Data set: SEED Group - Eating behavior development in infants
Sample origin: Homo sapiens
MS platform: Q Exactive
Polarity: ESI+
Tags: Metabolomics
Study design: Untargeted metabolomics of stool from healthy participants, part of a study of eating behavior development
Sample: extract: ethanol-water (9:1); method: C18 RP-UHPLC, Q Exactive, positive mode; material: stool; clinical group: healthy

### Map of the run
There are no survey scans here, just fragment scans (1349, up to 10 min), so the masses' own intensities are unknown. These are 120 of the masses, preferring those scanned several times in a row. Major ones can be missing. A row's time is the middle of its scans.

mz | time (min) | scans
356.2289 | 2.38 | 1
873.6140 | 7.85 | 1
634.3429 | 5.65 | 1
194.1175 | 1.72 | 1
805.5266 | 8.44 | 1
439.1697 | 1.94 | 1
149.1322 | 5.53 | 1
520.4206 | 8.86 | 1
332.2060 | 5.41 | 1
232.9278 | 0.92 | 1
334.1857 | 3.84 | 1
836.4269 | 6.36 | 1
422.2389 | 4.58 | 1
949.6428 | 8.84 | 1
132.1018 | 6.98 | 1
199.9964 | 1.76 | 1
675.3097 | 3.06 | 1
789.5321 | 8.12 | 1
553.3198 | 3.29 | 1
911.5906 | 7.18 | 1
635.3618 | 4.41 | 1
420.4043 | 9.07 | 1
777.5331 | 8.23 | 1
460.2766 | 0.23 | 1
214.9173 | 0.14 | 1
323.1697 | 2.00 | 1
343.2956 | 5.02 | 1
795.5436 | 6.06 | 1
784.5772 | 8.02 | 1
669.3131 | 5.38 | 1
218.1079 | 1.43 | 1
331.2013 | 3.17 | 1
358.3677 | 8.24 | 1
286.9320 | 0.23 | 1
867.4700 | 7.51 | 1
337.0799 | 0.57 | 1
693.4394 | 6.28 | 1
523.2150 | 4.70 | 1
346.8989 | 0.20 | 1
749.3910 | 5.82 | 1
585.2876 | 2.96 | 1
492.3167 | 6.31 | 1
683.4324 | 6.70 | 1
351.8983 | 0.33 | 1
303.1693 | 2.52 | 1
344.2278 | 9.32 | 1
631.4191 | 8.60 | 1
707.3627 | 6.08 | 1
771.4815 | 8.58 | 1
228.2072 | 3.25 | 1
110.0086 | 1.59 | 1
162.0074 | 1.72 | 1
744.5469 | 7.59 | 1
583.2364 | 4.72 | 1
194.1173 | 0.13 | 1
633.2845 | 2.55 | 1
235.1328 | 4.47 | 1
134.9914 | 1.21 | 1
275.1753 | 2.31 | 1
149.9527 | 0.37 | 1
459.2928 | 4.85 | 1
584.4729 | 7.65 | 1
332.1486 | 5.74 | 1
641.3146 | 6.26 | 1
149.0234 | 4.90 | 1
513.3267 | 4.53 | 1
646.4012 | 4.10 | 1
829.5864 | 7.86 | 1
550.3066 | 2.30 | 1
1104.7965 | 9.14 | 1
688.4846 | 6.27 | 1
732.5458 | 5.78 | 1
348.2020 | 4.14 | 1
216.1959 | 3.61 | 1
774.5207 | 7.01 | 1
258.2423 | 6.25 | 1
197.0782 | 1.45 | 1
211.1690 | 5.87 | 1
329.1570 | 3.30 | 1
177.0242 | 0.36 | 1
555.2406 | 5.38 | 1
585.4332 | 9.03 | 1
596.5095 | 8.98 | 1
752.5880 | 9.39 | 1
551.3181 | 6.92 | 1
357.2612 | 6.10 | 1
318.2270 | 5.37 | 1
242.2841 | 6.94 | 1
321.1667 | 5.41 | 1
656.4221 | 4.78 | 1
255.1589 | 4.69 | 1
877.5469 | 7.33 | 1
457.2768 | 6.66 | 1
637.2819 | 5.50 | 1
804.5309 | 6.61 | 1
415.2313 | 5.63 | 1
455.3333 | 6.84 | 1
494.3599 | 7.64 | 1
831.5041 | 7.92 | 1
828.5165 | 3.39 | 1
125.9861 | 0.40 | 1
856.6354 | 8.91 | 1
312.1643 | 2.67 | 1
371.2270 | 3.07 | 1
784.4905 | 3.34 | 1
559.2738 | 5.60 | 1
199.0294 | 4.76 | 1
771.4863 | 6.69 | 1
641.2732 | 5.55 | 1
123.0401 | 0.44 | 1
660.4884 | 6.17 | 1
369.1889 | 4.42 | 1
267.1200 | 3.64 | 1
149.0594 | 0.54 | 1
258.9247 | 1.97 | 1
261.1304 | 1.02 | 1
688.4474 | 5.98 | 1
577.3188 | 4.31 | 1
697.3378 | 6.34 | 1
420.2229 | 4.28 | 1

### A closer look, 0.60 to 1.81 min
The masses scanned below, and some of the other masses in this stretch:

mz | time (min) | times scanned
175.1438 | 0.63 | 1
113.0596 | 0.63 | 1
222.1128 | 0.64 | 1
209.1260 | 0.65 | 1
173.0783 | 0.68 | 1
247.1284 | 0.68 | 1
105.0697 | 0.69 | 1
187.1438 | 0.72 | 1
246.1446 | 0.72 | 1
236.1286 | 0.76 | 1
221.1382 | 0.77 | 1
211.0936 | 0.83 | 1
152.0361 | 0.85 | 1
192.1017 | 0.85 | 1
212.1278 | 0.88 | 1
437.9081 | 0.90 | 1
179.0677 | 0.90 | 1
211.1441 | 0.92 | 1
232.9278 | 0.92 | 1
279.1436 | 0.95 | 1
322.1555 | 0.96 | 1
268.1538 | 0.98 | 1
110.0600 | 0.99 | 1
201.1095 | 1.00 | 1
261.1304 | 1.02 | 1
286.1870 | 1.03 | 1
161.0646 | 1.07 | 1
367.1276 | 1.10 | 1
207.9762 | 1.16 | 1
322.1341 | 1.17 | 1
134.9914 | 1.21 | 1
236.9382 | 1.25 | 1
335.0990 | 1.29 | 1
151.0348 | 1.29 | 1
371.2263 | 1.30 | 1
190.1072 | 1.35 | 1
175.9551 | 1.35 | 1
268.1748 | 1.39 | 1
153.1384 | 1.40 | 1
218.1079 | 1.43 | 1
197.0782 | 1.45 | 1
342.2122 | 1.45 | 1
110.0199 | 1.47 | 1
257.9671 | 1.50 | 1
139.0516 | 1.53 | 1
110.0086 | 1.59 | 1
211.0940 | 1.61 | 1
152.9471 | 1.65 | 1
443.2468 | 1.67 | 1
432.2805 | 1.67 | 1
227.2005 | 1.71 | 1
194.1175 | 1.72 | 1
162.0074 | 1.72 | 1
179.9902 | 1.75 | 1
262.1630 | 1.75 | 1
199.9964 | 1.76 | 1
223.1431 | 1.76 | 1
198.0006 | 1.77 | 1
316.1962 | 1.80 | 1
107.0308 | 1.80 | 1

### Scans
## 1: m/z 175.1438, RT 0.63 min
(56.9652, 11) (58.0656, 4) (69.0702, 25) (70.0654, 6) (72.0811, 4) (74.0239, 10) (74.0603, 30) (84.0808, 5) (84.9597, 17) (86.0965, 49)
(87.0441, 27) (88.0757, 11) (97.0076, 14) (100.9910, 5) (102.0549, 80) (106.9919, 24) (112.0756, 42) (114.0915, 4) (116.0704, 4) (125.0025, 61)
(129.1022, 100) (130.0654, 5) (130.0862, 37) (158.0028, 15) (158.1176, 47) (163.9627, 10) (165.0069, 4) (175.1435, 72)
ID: Composition C8H19N2O2+; not identified further.
Peak assignments: 69.0702 = C5H9+ | 70.0654 = C4H8N+ | 72.0811 = C4H10N+ | 74.0239 = C2H4NO2+ | 74.0603 = C3H8NO+ | 84.0808 = C5H10N+ (loss of C3H9NO2) | 86.0965 = C5H12N+ (loss of C3H7NO2) | 87.0441 = C4H7O2+ (loss of C4H12N2) | 88.0757 = C4H10NO+ (loss of C4H9NO) | 102.0549 = C4H8NO2+ (loss of C4H11N) | 112.0756 = C6H10NO+ | 114.0915 = C6H12NO+ (loss of C2H7NO) | 129.1022 = C6H13N2O+ (loss of C2H6O) | 130.0862 = C6H12NO2+ (loss of C2H7N) | 158.1176 = C8H16NO2+ (loss of NH3) | 175.1435 = precursor

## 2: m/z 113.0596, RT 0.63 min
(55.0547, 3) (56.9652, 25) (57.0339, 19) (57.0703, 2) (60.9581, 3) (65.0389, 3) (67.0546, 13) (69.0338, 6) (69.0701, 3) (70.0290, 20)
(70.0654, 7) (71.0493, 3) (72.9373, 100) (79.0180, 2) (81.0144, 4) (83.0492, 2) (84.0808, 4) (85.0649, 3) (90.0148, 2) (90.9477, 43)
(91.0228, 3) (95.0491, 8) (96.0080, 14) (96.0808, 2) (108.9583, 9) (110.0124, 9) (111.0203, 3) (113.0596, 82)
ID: Ion formula probably C6H9O2+. Possibly formed in the source.

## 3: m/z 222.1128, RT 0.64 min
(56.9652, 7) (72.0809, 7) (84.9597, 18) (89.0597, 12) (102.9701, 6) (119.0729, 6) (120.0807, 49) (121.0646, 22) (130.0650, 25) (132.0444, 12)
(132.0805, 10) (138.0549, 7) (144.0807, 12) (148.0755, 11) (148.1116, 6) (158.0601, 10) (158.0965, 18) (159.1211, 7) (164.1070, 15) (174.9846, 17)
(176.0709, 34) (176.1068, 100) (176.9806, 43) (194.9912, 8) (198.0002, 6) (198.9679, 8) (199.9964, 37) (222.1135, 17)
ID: Likely formula C12H15NO3 ([M+H]+, ion C12H16NO3+).
Peak assignments: 72.0809 = C4H10N+ | 120.0807 = C8H10N+ | 121.0646 = C8H9O+ | 130.0650 = C9H8N+ (loss of C3H8O3) | 132.0444 = C8H6NO+ (loss of C4H10O2) | 132.0805 = C9H10N+ (loss of C3H6O3) | 138.0549 = C7H8NO2+ (loss of C5H8O) | 144.0807 = C10H10N+ (loss of C2H6O3) | 148.0755 = C9H10NO+ (loss of C3H6O2) | 148.1116 = C10H14N+ (loss of C2H2O3) | 158.0601 = C10H8NO+ | 158.0965 = C11H12N+ (loss of CH2O2 + H2O) | 164.1070 = C10H14NO+ (loss of C2H2O2) | 176.0709 = C10H10NO2+ (loss of C2H6O) | 176.1068 = C11H14NO+ (loss of CH2O2) | 222.1135 = precursor

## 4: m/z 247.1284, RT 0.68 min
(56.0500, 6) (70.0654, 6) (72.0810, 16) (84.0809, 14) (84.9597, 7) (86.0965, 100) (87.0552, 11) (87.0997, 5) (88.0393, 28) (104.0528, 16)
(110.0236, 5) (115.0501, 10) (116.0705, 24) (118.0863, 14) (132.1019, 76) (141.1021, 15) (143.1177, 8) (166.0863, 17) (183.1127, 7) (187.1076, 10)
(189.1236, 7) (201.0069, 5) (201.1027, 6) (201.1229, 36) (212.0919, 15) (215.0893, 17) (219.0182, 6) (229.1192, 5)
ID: Likely formula C10H18N2O5 ([M+H]+, ion C10H19N2O5+).
Peak assignments: 56.0500 = C3H6N+ | 70.0654 = C4H8N+ | 72.0810 = C4H10N+ | 84.0809 = C5H10N+ | 86.0965 = C5H12N+ | 87.0552 = C3H7N2O+ | 88.0393 = C3H6NO2+ | 110.0236 = C5H4NO2+ | 115.0501 = C4H7N2O2+ | 116.0705 = C5H10NO2+ | 118.0863 = C5H12NO2+ | 132.1019 = C6H14NO2+ | 141.1021 = C7H13N2O+ | 143.1177 = C7H15N2O+ | 166.0863 = C9H12NO2+ | 183.1127 = C9H15N2O2+ (loss of CH2O2 + H2O) | 187.1076 = C8H15N2O3+ (loss of C2H4O2) | 189.1236 = C8H17N2O3+ (loss of C2H2O2) | 201.1229 = C9H17N2O3+ (loss of CH2O2) | 212.0919 = C10H14NO4+ (loss of H2O + NH3) | 229.1192 = C10H17N2O4+ (loss of H2O)
Possible structures for C10H18N2O5 [M+H]+ (probability): Asp-Ile, CCC(C)C(NC(=O)C(N)CC(=O)O)C(=O)O, p=0.16 | aspartylleucine, CC(C)CC(NC(=O)C(N)CC(=O)O)C(=O)O, p=0.10 | none of these, p=0.74

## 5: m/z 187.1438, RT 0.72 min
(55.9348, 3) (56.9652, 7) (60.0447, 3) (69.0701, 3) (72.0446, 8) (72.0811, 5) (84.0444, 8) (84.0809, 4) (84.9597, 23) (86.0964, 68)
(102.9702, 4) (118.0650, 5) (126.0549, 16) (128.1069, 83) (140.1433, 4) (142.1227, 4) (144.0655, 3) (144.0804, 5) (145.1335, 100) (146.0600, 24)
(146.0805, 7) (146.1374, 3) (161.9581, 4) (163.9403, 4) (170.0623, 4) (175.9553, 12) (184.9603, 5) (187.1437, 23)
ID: Likely N-(5-acetamidopentyl)acetamide, CC(=O)NCCCCCNC(C)=O (C9H18N2O2, [M+H]+).
Peak assignments: 72.0446 = C3H6NO+ | 72.0811 = C4H10N+ | 84.0444 = C4H6NO+ | 86.0964 = C5H12N+ | 128.1069 = C7H14NO+ (piece *CCCCCNC(C)=O) | 145.1335 = C7H17N2O+ (loss of C2H2O) | 187.1437 = precursor
Possible structures for C9H18N2O2 [M+H]+ (probability): N-(5-acetamidopentyl)acetamide, CC(=O)NCCCCCNC(C)=O, p=0.76 | none of these, p=0.24

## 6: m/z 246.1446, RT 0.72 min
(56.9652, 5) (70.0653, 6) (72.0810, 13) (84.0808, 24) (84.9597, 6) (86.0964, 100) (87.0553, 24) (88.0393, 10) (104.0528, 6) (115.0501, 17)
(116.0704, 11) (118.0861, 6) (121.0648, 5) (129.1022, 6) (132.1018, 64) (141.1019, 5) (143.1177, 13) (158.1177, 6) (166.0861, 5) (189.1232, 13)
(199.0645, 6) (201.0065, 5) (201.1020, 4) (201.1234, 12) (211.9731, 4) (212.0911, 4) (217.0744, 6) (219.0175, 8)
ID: Likely formula C10H19N3O4 ([M+H]+, ion C10H20N3O4+).
Peak assignments: 70.0653 = C4H8N+ | 72.0810 = C4H10N+ | 84.0808 = C5H10N+ | 86.0964 = C5H12N+ | 87.0553 = C3H7N2O+ | 88.0393 = C3H6NO2+ | 115.0501 = C4H7N2O2+ | 116.0704 = C5H10NO2+ | 118.0861 = C5H12NO2+ | 121.0648 = C8H9O+ | 129.1022 = C6H13N2O+ | 132.1018 = C6H14NO2+ | 141.1019 = C7H13N2O+ | 143.1177 = C7H15N2O+ | 158.1177 = C8H16NO2+ (loss of C2H4N2O2) | 166.0861 = C9H12NO2+ | 189.1232 = C8H17N2O3+ (loss of C2H3NO) | 201.1234 = C9H17N2O3+ (loss of CH3NO)
Possible structures for C10H19N3O4 [M+H]+ (probability): Gly-Gly-Ile, CCC(C)C(NC(=O)CNC(=O)CN)C(=O)O, p=0.11 | Gly-Gly-Leu, CC(C)CC(NC(=O)CNC(=O)CN)C(=O)O, p=0.07 | none of these, p=0.82

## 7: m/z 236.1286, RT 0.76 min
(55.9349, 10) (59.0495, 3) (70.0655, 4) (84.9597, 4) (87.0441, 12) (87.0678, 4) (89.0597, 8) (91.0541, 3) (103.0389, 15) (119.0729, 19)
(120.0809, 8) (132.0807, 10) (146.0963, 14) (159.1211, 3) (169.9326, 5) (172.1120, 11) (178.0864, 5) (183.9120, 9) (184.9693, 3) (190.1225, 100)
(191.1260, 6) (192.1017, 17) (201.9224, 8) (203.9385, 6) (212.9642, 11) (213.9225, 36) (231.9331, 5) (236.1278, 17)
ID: Likely formula C13H17NO3 ([M+H]+, ion C13H18NO3+).
Peak assignments: 87.0441 = C4H7O2+ | 103.0389 = C4H7O3+ | 119.0729 = C8H9N+• | 120.0809 = C8H10N+ | 132.0807 = C9H10N+ | 146.0963 = C10H12N+ (loss of C3H6O3) | 172.1120 = C12H14N+ (loss of CH2O2 + H2O) | 178.0864 = C10H12NO2+ (loss of C3H6O) | 190.1225 = C12H16NO+ (loss of CH2O2) | 192.1017 = C11H14NO2+ (loss of C2H4O) | 236.1278 = precursor
Possible structures for C13H17NO3 [M+H]+ (probability): CC(=O)C(C)NC(Cc1ccccc1)C(=O)O (in silico), p=0.11 | none of these, p=0.89

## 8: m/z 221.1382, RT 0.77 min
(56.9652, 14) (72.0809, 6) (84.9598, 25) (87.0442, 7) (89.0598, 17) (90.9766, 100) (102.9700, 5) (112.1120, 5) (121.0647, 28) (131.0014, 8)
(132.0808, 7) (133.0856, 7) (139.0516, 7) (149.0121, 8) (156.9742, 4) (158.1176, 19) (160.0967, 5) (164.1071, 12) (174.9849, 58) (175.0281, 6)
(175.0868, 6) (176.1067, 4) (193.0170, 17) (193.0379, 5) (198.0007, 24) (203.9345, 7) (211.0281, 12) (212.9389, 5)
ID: Composition C10H21O5+; not identified further. This ion alone may not settle the call. Much of the strong signal is not assigned to this ion.

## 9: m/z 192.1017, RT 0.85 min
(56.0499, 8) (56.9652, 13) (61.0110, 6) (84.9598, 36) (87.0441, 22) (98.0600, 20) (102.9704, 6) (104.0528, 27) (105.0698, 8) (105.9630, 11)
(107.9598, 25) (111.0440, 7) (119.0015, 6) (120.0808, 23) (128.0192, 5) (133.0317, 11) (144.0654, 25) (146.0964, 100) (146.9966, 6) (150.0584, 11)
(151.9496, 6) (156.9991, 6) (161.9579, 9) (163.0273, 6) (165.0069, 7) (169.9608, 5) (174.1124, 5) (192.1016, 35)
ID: Composition C11H14NO2+; not identified further.
Peak assignments: 56.0499 = C3H6N+ | 87.0441 = C4H7O2+ | 98.0600 = C5H8NO+ (loss of C6H6O) | 105.0698 = C8H9+ (loss of C3H5NO2) | 111.0440 = C6H7O2+ (loss of C5H7N) | 120.0808 = C8H10N+ (loss of C3H4O2) | 146.0964 = C10H12N+ (loss of CH2O2) | 192.1016 = precursor

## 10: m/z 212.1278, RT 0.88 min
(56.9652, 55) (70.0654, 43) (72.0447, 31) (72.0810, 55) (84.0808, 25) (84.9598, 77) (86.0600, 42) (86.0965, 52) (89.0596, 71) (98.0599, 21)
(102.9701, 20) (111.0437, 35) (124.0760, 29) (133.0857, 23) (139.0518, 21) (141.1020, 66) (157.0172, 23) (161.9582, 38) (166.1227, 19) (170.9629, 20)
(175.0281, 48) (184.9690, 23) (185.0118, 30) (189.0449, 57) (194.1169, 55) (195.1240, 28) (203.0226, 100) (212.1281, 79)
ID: Likely formula C11H17NO3 ([M+H]+, ion C11H18NO3+).

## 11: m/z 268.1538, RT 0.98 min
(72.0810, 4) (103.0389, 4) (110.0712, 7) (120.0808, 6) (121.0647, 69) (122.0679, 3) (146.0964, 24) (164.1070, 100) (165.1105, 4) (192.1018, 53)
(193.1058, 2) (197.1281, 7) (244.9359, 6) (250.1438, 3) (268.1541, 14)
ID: Likely formula C14H21NO4 ([M+H]+, ion C14H22NO4+).
Peak assignments: 120.0808 = C8H10N+ | 121.0647 = C8H9O+ | 146.0964 = C10H12N+ | 164.1070 = C10H14NO+ | 192.1018 = C11H14NO2+ (loss of C3H8O2) | 268.1541 = precursor

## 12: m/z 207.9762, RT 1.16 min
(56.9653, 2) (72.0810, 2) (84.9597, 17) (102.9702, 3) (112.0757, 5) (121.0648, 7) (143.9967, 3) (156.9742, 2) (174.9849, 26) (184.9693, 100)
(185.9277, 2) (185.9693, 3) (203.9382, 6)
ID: Reads as inorganic or metal-containing ion.

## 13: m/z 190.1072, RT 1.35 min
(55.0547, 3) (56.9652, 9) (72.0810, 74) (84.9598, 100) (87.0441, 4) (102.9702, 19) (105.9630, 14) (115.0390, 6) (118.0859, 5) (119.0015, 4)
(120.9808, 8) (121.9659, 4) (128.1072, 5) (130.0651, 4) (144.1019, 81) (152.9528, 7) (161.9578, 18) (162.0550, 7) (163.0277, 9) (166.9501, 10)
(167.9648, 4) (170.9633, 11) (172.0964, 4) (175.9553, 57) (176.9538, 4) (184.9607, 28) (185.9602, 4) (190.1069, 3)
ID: Composition C8H16NO4+; not identified further. Much of the strong signal is not assigned to this ion.

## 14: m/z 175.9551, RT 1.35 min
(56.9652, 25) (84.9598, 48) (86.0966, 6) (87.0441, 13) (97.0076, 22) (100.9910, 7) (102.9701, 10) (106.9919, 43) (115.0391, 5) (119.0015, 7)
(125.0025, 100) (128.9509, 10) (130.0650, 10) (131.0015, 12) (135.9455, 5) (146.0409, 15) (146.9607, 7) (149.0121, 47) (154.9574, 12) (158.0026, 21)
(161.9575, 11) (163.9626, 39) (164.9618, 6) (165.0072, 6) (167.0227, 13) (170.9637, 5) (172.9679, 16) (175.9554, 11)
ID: No confident match or formula.

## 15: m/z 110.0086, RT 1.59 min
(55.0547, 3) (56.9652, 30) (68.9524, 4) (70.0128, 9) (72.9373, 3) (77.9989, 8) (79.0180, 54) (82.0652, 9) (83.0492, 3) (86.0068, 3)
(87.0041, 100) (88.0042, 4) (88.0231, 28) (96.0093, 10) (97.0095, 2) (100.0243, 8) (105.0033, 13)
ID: Likely magnesium adduct ion: MgC3H4NO2+.

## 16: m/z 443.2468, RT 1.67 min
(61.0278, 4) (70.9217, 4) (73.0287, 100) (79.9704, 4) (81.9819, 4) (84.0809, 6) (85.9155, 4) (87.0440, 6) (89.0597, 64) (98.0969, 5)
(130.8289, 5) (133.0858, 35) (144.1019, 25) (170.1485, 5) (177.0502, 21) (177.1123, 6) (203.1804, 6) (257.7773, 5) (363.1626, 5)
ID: Likely formula C19H38O11 ([M+H]+, ion C19H39O11+).
Peak assignments: 73.0287 = C3H5O2+ | 87.0440 = C4H7O2+ | 89.0597 = C4H9O2+ | 177.1123 = C8H17O4+ | 203.1804 = C15H23+
Possible structures for C19H38O11 [M+H]+ (probability): O=COCCOCCOCCOCCOCCOCCOCCOCCOCCO (in silico), p=0.17 | O=C(O)CCOCCOCCOCCOCCOCCOCCOCCOCCO, p=0.05 | none of these, p=0.78

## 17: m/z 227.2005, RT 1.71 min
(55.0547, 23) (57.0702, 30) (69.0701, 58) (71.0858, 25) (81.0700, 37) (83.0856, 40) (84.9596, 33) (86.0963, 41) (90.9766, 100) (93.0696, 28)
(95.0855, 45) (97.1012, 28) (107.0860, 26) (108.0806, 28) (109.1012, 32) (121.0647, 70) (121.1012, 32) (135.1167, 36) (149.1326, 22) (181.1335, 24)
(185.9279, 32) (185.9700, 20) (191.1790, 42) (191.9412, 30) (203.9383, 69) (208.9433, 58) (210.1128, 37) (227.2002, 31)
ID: Neutral losses: 2 H2O to 191.1790. Small ions: 109.1012 C8H13+, 97.1012 C7H13+, 95.0855 C7H11+, 83.0856 C6H11+, 81.0700 C6H9+, 71.0858 C5H11+, 69.0701 C5H9+, 57.0702 C4H9+, 55.0547 C4H7+.

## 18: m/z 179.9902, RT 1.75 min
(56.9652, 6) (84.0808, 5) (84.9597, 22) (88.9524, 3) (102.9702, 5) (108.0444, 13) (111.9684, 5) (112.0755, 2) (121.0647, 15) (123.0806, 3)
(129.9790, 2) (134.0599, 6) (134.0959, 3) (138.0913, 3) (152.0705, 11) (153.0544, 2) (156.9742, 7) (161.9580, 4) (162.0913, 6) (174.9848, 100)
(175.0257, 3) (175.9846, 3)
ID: Not annotated.

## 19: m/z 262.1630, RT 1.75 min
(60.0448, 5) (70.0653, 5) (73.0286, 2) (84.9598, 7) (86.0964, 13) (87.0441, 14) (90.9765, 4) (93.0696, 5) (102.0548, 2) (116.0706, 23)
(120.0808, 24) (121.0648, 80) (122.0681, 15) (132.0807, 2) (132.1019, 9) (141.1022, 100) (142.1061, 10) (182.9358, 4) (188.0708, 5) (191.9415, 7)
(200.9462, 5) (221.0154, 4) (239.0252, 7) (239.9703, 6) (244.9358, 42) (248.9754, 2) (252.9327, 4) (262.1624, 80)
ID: Ion formula probably C15H21N2O2+. The selected precursor is its M+1 isotope peak.

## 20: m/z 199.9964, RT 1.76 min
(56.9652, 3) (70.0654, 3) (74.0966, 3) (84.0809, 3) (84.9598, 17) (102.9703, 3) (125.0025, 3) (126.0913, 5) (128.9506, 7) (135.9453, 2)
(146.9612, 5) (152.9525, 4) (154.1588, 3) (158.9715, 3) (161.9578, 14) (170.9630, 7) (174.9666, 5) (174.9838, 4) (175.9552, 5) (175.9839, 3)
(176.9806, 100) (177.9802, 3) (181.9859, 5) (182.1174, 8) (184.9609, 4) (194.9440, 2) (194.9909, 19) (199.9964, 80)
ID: Reads as inorganic or metal-containing ion.

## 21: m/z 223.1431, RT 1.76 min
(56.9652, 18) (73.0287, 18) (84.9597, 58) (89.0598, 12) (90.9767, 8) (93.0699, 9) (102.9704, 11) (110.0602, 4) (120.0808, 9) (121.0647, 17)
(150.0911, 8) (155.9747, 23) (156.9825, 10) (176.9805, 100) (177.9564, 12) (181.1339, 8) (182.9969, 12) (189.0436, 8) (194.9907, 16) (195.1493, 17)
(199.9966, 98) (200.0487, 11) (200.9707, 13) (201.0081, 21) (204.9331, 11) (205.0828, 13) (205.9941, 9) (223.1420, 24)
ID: Ion formula probably C12H19N2O2+. This scan alone may not settle the call. Much of the strong signal is not assigned to this ion.

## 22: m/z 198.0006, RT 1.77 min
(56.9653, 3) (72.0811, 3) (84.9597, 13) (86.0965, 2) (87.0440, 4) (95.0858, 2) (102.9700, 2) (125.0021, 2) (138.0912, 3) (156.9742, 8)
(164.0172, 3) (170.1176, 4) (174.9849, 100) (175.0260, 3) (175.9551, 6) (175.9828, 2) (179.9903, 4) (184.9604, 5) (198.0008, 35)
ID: Likely calcium adduct ion: CaC5H8N3OS+.

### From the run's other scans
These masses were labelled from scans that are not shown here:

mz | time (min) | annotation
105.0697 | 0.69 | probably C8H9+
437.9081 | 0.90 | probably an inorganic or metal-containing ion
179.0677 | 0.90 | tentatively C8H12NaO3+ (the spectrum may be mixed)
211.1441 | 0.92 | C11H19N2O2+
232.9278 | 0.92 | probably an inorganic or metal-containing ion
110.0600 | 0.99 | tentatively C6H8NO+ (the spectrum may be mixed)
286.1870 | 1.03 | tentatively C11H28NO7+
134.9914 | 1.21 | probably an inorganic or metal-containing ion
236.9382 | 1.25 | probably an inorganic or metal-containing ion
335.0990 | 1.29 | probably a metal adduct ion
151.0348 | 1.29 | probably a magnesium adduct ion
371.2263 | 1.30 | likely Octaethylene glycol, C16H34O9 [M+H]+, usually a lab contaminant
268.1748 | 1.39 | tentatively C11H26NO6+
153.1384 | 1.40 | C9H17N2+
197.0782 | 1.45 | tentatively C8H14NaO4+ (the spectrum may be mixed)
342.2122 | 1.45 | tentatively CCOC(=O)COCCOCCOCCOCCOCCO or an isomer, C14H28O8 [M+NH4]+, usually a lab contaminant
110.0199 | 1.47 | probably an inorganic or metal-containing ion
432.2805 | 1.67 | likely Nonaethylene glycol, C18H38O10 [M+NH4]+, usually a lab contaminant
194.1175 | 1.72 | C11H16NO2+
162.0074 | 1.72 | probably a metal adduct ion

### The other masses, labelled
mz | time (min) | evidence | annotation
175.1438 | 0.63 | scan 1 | C8H19N2O2+
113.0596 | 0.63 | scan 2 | tentatively C6H9O2+
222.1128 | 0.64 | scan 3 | probably C12H15NO3 [M+H]+
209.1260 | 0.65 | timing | probably [M+Na]+ of the molecule that gives 187.1438 (likely N-(5-acetamidopentyl)acetamide)
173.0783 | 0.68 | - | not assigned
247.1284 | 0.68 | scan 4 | probably C10H18N2O5 [M+H]+
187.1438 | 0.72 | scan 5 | likely N-(5-acetamidopentyl)acetamide, C9H18N2O2 [M+H]+
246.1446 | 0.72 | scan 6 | probably C10H19N3O4 [M+H]+
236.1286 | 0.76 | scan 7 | probably C13H17NO3 [M+H]+
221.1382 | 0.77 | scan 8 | probably C10H21O5+ (the spectrum may be mixed)
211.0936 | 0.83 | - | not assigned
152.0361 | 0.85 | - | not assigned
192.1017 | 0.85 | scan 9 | C11H14NO2+
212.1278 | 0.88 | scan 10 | probably C11H17NO3 [M+H]+
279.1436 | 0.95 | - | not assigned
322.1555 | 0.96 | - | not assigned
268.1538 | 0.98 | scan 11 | probably C14H21NO4 [M+H]+
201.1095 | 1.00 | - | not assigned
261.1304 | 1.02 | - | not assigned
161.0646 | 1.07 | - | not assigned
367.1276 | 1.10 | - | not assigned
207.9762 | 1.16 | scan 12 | probably an inorganic or metal-containing ion
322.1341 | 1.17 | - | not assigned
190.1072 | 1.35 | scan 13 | probably C8H16NO4+ (the spectrum may be mixed)
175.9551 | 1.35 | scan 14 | not assigned
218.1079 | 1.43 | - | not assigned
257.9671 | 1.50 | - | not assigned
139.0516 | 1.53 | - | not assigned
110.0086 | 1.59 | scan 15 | probably a magnesium adduct ion
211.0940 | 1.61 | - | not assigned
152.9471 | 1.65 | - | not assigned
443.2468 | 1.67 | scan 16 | probably C19H38O11 [M+H]+
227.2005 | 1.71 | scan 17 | not assigned
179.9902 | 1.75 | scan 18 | not assigned
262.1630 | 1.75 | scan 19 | perhaps an isotope peak of C15H21N2O2+
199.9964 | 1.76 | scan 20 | probably an inorganic or metal-containing ion
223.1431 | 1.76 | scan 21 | tentatively C12H19N2O2+ (the spectrum may be mixed)
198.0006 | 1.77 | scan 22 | probably a calcium adduct ion
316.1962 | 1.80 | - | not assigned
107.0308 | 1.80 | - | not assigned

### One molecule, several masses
- At 0.72 min, 2 masses probably come from one molecule, likely N-(5-acetamidopentyl)acetamide (C9H18N2O2): 187.1438 [M+H]+ and 209.1260 [M+Na]+.